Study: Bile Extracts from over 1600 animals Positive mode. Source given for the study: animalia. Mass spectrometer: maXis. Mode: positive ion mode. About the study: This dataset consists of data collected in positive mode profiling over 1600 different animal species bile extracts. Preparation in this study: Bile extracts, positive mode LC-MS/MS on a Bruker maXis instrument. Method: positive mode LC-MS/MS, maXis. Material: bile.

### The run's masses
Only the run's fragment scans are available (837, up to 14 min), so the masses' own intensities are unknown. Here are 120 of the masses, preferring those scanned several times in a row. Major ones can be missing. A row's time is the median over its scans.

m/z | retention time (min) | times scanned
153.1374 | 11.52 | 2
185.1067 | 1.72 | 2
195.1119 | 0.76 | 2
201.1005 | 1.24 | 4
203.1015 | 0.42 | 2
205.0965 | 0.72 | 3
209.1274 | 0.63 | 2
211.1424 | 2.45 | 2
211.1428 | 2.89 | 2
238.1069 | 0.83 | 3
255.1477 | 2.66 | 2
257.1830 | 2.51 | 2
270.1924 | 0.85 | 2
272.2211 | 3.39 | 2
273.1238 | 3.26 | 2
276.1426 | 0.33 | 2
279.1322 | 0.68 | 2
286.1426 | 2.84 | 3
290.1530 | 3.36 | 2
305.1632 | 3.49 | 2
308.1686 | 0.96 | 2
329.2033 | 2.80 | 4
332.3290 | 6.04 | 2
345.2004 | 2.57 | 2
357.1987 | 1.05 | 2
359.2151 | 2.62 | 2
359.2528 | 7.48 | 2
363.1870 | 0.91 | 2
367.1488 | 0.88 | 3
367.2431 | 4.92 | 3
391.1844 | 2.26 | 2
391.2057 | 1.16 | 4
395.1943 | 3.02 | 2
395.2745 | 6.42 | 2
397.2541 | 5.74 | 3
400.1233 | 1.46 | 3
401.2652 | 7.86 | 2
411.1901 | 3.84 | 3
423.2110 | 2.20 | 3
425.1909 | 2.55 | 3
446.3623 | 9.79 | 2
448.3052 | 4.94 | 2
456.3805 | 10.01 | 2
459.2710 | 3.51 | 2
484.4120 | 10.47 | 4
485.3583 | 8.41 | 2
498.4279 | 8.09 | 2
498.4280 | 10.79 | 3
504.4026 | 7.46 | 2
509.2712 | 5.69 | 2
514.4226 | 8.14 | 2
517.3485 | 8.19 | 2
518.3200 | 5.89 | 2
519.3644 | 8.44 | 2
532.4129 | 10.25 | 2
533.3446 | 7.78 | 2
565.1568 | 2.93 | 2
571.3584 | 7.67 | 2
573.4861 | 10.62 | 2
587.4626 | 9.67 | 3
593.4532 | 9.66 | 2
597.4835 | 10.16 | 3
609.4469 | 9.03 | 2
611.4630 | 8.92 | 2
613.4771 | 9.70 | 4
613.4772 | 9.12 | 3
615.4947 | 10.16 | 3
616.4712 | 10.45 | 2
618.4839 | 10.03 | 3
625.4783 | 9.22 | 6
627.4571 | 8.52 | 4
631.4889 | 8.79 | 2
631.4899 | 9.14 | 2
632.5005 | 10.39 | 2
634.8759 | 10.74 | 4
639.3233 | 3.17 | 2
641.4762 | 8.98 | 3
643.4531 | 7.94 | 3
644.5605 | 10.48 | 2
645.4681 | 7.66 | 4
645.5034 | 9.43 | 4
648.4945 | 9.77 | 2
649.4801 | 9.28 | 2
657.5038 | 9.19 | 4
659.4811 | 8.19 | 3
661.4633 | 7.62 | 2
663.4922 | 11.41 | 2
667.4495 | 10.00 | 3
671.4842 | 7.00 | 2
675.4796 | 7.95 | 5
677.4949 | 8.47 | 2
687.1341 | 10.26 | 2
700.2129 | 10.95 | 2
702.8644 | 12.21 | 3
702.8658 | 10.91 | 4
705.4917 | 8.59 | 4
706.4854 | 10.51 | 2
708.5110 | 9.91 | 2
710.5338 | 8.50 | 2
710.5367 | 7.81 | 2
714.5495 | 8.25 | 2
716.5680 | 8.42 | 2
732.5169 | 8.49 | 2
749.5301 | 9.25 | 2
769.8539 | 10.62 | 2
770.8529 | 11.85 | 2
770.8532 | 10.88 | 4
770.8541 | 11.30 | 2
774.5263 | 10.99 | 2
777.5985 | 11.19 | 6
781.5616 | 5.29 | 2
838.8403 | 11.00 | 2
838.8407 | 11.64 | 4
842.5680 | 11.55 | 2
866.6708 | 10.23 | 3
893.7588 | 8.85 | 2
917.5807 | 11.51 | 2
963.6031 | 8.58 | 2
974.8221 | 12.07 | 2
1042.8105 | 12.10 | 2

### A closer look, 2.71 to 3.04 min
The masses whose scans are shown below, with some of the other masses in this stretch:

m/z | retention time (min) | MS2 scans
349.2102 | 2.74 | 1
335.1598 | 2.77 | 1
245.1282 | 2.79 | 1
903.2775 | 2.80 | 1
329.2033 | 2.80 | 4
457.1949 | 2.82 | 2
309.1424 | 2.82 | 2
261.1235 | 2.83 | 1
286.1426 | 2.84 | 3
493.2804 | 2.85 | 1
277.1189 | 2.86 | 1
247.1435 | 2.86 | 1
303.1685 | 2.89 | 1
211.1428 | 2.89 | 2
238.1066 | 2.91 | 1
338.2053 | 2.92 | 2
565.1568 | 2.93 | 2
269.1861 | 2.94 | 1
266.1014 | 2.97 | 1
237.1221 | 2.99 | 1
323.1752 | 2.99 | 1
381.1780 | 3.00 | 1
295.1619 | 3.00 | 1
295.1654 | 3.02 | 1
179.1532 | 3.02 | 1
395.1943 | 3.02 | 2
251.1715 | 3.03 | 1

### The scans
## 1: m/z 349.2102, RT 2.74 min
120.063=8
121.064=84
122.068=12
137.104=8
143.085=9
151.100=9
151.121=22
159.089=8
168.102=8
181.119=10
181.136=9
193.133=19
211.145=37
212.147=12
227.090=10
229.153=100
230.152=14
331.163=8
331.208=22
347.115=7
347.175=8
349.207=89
Fragments with one fitting formula: 143.085 C11H11+. Formula candidates: C19H29N2O4+ 0.29.

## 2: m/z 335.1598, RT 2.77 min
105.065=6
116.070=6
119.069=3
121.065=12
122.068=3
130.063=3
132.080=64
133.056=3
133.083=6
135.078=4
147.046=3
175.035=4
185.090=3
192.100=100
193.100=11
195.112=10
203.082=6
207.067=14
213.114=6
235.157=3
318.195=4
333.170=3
Losses from the precursor: C8H13NO5 to 132.080. Fragments with one fitting formula: 116.070 C5H10NO2+. Formula candidates: C17H23N2O5+ 0.16.

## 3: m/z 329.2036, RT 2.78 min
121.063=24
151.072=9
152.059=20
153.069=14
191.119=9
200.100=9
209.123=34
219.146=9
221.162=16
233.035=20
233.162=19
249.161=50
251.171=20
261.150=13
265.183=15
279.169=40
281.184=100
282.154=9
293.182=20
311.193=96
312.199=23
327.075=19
Losses from the precursor: H2O to 311.193, 2 H2O to 293.182. Formula candidates: C16H29N2O5+ 0.53. If right, neutral C16H28N2O5, [M+H]+. Under C16H29N2O5+: fragment formulas: 311.193 C16H27N2O4+, 293.182 C16H25N2O3+, 281.184 C15H25N2O3+, 279.169 C15H23N2O3+, 249.161 C14H21N2O2+, 233.162 C14H21N2O+, 221.162 C13H21N2O+, 153.069 C12H9+, 151.072 C4H11N2O4+, 121.063 C8H9O+.

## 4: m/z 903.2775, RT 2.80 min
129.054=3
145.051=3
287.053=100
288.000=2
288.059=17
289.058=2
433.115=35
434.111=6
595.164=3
Ion formula C39H51O24+; adduct and structure open. (p = 1.00). Likely class: Flavonoids.
Fragment ions:
  433.115 = C14H25O15+
  287.053 = C15H11O6+

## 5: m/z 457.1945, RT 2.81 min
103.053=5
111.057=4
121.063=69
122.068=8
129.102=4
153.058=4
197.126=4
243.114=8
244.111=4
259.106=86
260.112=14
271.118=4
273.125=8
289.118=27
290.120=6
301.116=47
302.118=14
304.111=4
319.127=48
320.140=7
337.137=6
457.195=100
Formula candidates: C24H29N2O7+ 0.20.

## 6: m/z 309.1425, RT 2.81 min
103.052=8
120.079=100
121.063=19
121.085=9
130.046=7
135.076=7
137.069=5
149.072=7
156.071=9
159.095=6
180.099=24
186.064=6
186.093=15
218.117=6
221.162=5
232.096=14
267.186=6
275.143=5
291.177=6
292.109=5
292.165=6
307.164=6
Likely formula C15H20N2O5 ([M+H]+, ion C15H21N2O5+). (p = 0.92).
Ranked candidates for C15H20N2O5 [M+H]+:
  COC(=O)C(Cc1ccccc1)NC(=O)CCC(N)C(=O)O (in silico) (0.11)
  COC(=O)C(Cc1ccccc1)NC(=O)C(N)CCC(=O)O (0.06)
  COC(=O)CC(N)C(=O)NC(Cc1ccccc1)C(=O)OC (0.05)
  something else (0.78)
Fragment ions:
  232.096 = C13H14NO3+
  221.162 = C13H21N2O+
  218.117 = C13H16NO2+
  137.069 = C7H9N2O+
  135.076 = C4H11N2O3+
  121.085 = C5H13O3+
  121.063 = C8H9O+
  120.079 = C8H10N+

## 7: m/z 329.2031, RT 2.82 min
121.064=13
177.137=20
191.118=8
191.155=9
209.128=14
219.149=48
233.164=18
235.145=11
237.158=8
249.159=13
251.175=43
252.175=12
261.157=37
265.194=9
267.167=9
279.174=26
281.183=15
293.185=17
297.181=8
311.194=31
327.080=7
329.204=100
Losses from the precursor: H2O to 311.194. Formula candidates: C16H29N2O5+ 0.40.

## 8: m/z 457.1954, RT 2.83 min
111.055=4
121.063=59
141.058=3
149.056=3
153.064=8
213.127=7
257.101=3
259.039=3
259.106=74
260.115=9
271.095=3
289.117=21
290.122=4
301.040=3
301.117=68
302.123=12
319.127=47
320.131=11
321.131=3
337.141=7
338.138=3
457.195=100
Fragments with one fitting formula: 111.055 C5H7N2O+. Formula candidates: C24H29N2O7+ 0.19.

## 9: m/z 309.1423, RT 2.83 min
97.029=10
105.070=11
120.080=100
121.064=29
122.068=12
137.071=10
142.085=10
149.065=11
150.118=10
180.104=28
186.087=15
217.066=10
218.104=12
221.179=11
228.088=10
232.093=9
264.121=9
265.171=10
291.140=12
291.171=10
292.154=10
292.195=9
Likely formula C15H20N2O5 ([M+H]+, ion C15H21N2O5+). A better scan would help confirm this. (p = 0.86).
Ranked candidates for C15H20N2O5 [M+H]+:
  COC(=O)C(Cc1ccccc1)NC(=O)CCC(N)C(=O)O (in silico) (0.09)
  COC(=O)C(Cc1ccccc1)NC(=O)C(N)CCC(=O)O (0.04)
  COC(=O)CC(N)C(=O)NC(Cc1ccccc1)C(=O)OC (0.04)
  something else (0.83)
Fragment ions:
  264.121 = C14H18NO4+
  142.085 = C7H12NO2+
  137.071 = C7H9N2O+
  121.064 = C8H9O+
  120.080 = C8H10N+
  105.070 = C8H9+
  97.029 = C5H5O2+

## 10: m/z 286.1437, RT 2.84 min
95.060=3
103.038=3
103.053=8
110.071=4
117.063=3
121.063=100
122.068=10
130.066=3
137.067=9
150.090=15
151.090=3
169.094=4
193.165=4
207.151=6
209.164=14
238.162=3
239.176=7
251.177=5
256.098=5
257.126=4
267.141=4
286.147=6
Best ion formula, uncertain: C17H20NO3+. (p = 0.55).
Fragment ions:
  150.090 = C9H12NO+
  121.063 = C8H9O+
  103.053 = C8H7+

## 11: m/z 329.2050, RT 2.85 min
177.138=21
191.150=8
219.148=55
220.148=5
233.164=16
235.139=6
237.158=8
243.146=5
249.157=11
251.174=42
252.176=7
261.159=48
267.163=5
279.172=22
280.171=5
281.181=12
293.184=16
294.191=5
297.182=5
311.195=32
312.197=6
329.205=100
Losses from the precursor: H2O to 311.195, 2 H2O to 293.184. Formula candidates: C16H29N2O5+ 0.87. If right, neutral C16H28N2O5, [M+H]+. Under C16H29N2O5+: peaks explained: 311.195 C16H27N2O4+, 293.184 C16H25N2O3+, 281.181 C15H25N2O3+, 261.159 C15H21N2O2+, 251.174 C14H23N2O2+, 249.157 C14H21N2O2+, 243.146 C15H19N2O+, 237.158 C13H21N2O2+, 233.164 C14H21N2O+, 219.148 C13H19N2O+, 177.138 C11H17N2+.

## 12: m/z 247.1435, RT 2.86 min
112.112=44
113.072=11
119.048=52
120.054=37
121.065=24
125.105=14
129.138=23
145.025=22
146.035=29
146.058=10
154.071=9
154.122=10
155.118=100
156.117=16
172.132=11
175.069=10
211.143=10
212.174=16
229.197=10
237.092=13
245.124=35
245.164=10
Formula candidates: C14H19N2O2+ 0.56. Under C14H19N2O2+: peaks explained: 155.118 C8H15N2O+, 154.122 C9H16NO+, 146.058 C9H8NO+, 125.105 C7H13N2+, 121.065 C8H9O+, 119.048 C8H7O+, 113.072 C5H9N2O+, 112.112 C7H14N+.

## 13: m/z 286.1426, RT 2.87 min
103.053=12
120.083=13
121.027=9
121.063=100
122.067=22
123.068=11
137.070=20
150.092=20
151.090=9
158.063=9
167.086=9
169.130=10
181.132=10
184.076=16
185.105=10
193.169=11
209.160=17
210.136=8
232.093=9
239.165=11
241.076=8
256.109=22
Likely formula C17H19NO3 ([M+H]+, ion C17H20NO3+). (p = 0.77).
Fragment ions:
  232.093 = C13H14NO3+
  184.076 = C12H10NO+
  167.086 = C13H11+
  121.063 = C8H9O+
  121.027 = C7H5O2+
  103.053 = C8H7+

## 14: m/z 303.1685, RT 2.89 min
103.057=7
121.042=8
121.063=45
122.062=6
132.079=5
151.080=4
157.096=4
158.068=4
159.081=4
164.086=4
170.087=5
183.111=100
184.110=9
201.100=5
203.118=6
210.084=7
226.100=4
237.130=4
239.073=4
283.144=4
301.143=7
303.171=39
Best ion formula, uncertain: C17H23N2O3+. (p = 0.55).
Fragment ions:
  303.171 = C17H23N2O3+ (precursor)
  203.118 = C12H15N2O+
  201.100 = C12H13N2O+
  184.110 = C13H14N+
  183.111 = C9H15N2O2+
  132.079 = C9H10N+
  121.063 = C8H9O+

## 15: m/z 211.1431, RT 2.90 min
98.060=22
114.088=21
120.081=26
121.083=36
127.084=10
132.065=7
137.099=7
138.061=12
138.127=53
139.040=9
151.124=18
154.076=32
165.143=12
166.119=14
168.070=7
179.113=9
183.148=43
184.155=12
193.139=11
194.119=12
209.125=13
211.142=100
Tentatively Cyclo(proline-leucine), CC(C)CC1NC(=O)C2CCCN2C1=O or a related isomer (C11H18N2O2, [M+H]+).

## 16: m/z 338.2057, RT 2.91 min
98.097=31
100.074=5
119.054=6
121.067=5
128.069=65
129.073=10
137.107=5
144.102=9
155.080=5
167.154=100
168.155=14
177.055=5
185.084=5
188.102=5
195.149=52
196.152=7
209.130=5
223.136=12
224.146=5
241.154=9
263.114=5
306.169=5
Fragments with one fitting formula: 167.154 C10H19N2+, 144.102 C7H14NO2+, 137.107 C8H13N2+, 98.097 C6H12N+. Formula candidates: C17H28N3O4+ 0.30.

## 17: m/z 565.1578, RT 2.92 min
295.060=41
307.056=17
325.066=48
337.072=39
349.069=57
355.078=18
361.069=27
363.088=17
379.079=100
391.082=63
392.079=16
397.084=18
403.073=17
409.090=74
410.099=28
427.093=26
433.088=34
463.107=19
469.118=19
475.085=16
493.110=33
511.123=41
Ion formula C26H29O14+; adduct and structure open. (p = 0.98). Likely class: Flavonoids. A better scan would help confirm this.
Fragment ions:
  511.123 = C26H23O11+
  493.110 = C26H21O10+
  475.085 = C22H19O12+
  463.107 = C18H23O14+
  433.088 = C24H17O8+
  391.082 = C15H19O12+
  363.088 = C14H19O11+
  355.078 = C19H15O7+
  337.072 = C12H17O11+
  325.066 = C18H13O6+
  307.056 = C18H11O5+
  295.060 = C17H11O5+

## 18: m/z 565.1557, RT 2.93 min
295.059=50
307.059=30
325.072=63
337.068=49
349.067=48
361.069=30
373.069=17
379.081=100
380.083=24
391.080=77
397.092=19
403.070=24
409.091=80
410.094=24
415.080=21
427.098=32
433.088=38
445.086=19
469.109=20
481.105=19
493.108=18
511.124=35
Isoschaftoside, C26H28O14, [M+H]+, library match (level 2). SMILES O=c1cc(-c2ccc(O)cc2)oc2c(C3OC(CO)C(O)C(O)C3O)c(O)c(C3OCC(O)C(O)C3O)c(O)c12.
Fragment ions:
  511.124 = C26H23O11+
  493.108 = C26H21O10+
  433.088 = C24H17O8+
  427.098 = C22H19O9+
  415.080 = C24H15O7+
  409.091 = C15H21O13+
  379.081 = C14H19O12+
  337.068 = C19H13O6+
  325.072 = C11H17O11+
  307.059 = C18H11O5+
  295.059 = C17H11O5+

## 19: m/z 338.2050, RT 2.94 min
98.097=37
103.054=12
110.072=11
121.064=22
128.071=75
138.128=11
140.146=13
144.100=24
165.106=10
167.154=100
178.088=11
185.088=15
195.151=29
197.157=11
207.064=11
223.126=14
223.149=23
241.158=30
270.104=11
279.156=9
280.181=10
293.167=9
Fragments with one fitting formula: 167.154 C10H19N2+, 138.128 C9H16N+, 128.071 C6H10NO2+, 103.054 C8H7+, 98.097 C6H12N+.

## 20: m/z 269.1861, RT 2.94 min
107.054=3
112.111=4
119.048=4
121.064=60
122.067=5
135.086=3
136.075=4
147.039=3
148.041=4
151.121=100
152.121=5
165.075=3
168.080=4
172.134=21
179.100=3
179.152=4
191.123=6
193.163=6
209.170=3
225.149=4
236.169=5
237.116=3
Best ion formula, uncertain: C14H25N2O3+. A better scan would help confirm this. (p = 0.58).
Fragment ions:
  179.152 = C11H19N2+
  172.134 = C9H18NO2+
  151.121 = C9H15N2+
  121.064 = C8H9O+
  112.111 = C7H14N+

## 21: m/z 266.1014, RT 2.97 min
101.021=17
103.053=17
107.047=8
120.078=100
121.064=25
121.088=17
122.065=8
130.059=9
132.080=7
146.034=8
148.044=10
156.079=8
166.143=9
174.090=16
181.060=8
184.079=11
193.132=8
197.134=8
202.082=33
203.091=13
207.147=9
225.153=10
Likely formula C13H15NO5 ([M+H]+, ion C13H16NO5+). (p = 0.77).
Ranked candidates for C13H15NO5 [M+H]+:
  N-succinyl-phenylalanine, O=C(O)CCC(=O)NC(Cc1ccccc1)C(=O)O (0.39)
  CC(C(=O)O)C(=O)NC(Cc1ccccc1)C(=O)O (0.23)
  something else (0.38)
Fragment ions:
  174.090 = C11H12NO+
  156.079 = C11H10N+
  132.080 = C9H10N+
  121.064 = C8H9O+
  107.047 = C7H7O+
  103.053 = C8H7+
  101.021 = C4H5O3+

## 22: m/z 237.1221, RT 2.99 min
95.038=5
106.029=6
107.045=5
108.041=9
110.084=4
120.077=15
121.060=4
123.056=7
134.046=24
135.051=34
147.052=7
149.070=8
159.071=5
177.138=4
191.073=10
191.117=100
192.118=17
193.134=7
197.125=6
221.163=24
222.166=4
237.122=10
Likely formula C12H16N2O3 ([M+H]+, ion C12H17N2O3+). (p = 0.84).
Ranked candidates for C12H16N2O3 [M+H]+:
  4-methyl-2-(pyridine-3-carbonylamino)pentanoic acid, CC(C)CC(NC(=O)c1cccnc1)C(=O)O (0.43)
  something else (0.57)
Fragment ions:
  237.122 = C12H17N2O3+ (precursor)
  193.134 = C11H17N2O+
  191.117 = C11H15N2O+
  149.070 = C8H9N2O+
  123.056 = C6H7N2O+
  121.060 = C3H9N2O3+
  107.045 = C2H7N2O3+
  106.029 = C6H4NO+

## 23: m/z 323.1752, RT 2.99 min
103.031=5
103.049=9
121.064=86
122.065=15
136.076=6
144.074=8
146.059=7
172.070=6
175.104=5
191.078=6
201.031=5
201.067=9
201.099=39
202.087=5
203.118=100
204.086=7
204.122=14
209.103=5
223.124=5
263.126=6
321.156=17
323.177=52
Best ion formula, uncertain: C20H23N2O2+. (p = 0.53).
Ranked candidates for C20H22N2O2 [M+H]+:
  Cc1cc(C)n(-c2ccc(OCc3c(C)cccc3O)c(C)c2)n1 (0.05)
  CCCCC#Cc1cncc(C(=O)NCCc2ccc(O)cc2)c1 (in silico) (0.05)
  something else (0.90)
Fragment ions:
  323.177 = C20H23N2O2+ (precursor)
  203.118 = C12H15N2O+
  202.087 = C12H12NO2+
  146.059 = C9H8NO+
  136.076 = C8H10NO+
  121.064 = C8H9O+
  103.049 = C3H7N2O2+

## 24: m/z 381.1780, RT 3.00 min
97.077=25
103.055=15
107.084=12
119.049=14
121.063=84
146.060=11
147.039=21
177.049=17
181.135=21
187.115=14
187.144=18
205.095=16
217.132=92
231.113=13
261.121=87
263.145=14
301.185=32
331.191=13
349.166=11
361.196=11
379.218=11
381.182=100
Fragments with one fitting formula: 97.077 C5H9N2+.

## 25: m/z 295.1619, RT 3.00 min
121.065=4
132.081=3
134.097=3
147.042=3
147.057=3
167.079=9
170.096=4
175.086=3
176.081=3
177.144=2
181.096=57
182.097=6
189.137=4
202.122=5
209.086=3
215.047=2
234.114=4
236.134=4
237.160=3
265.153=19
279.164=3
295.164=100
Formula candidates: C15H23N2O4+ 0.12.

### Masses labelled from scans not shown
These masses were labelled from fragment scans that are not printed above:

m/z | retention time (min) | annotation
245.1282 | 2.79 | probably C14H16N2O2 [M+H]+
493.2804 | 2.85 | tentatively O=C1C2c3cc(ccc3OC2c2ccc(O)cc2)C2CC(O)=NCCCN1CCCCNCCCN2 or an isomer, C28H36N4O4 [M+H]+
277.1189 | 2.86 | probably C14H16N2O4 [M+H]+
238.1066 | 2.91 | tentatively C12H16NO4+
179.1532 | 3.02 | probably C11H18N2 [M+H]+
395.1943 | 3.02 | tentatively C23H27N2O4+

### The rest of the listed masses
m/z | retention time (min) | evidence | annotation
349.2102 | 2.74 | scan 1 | unlabelled
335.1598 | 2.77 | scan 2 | unlabelled
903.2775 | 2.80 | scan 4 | C39H51O24+
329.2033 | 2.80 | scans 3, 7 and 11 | unlabelled
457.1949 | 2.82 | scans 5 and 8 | unlabelled
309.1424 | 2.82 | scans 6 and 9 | probably C15H20N2O5 [M+H]+
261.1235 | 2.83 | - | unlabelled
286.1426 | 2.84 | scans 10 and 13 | probably C17H19NO3 [M+H]+
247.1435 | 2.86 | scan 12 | unlabelled
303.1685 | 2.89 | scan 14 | tentatively C17H23N2O3+
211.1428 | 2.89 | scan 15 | tentatively Cyclo(proline-leucine) or an isomer, C11H18N2O2 [M+H]+
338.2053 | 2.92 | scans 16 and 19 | unlabelled
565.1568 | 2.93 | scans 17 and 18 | putatively Isoschaftoside, C26H28O14 [M+H]+
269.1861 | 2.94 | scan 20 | tentatively C14H25N2O3+
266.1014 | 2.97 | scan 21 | probably C13H15NO5 [M+H]+
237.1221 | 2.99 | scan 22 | probably C12H16N2O3 [M+H]+
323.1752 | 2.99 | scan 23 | tentatively C20H23N2O2+
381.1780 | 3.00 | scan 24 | unlabelled
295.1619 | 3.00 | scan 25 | unlabelled
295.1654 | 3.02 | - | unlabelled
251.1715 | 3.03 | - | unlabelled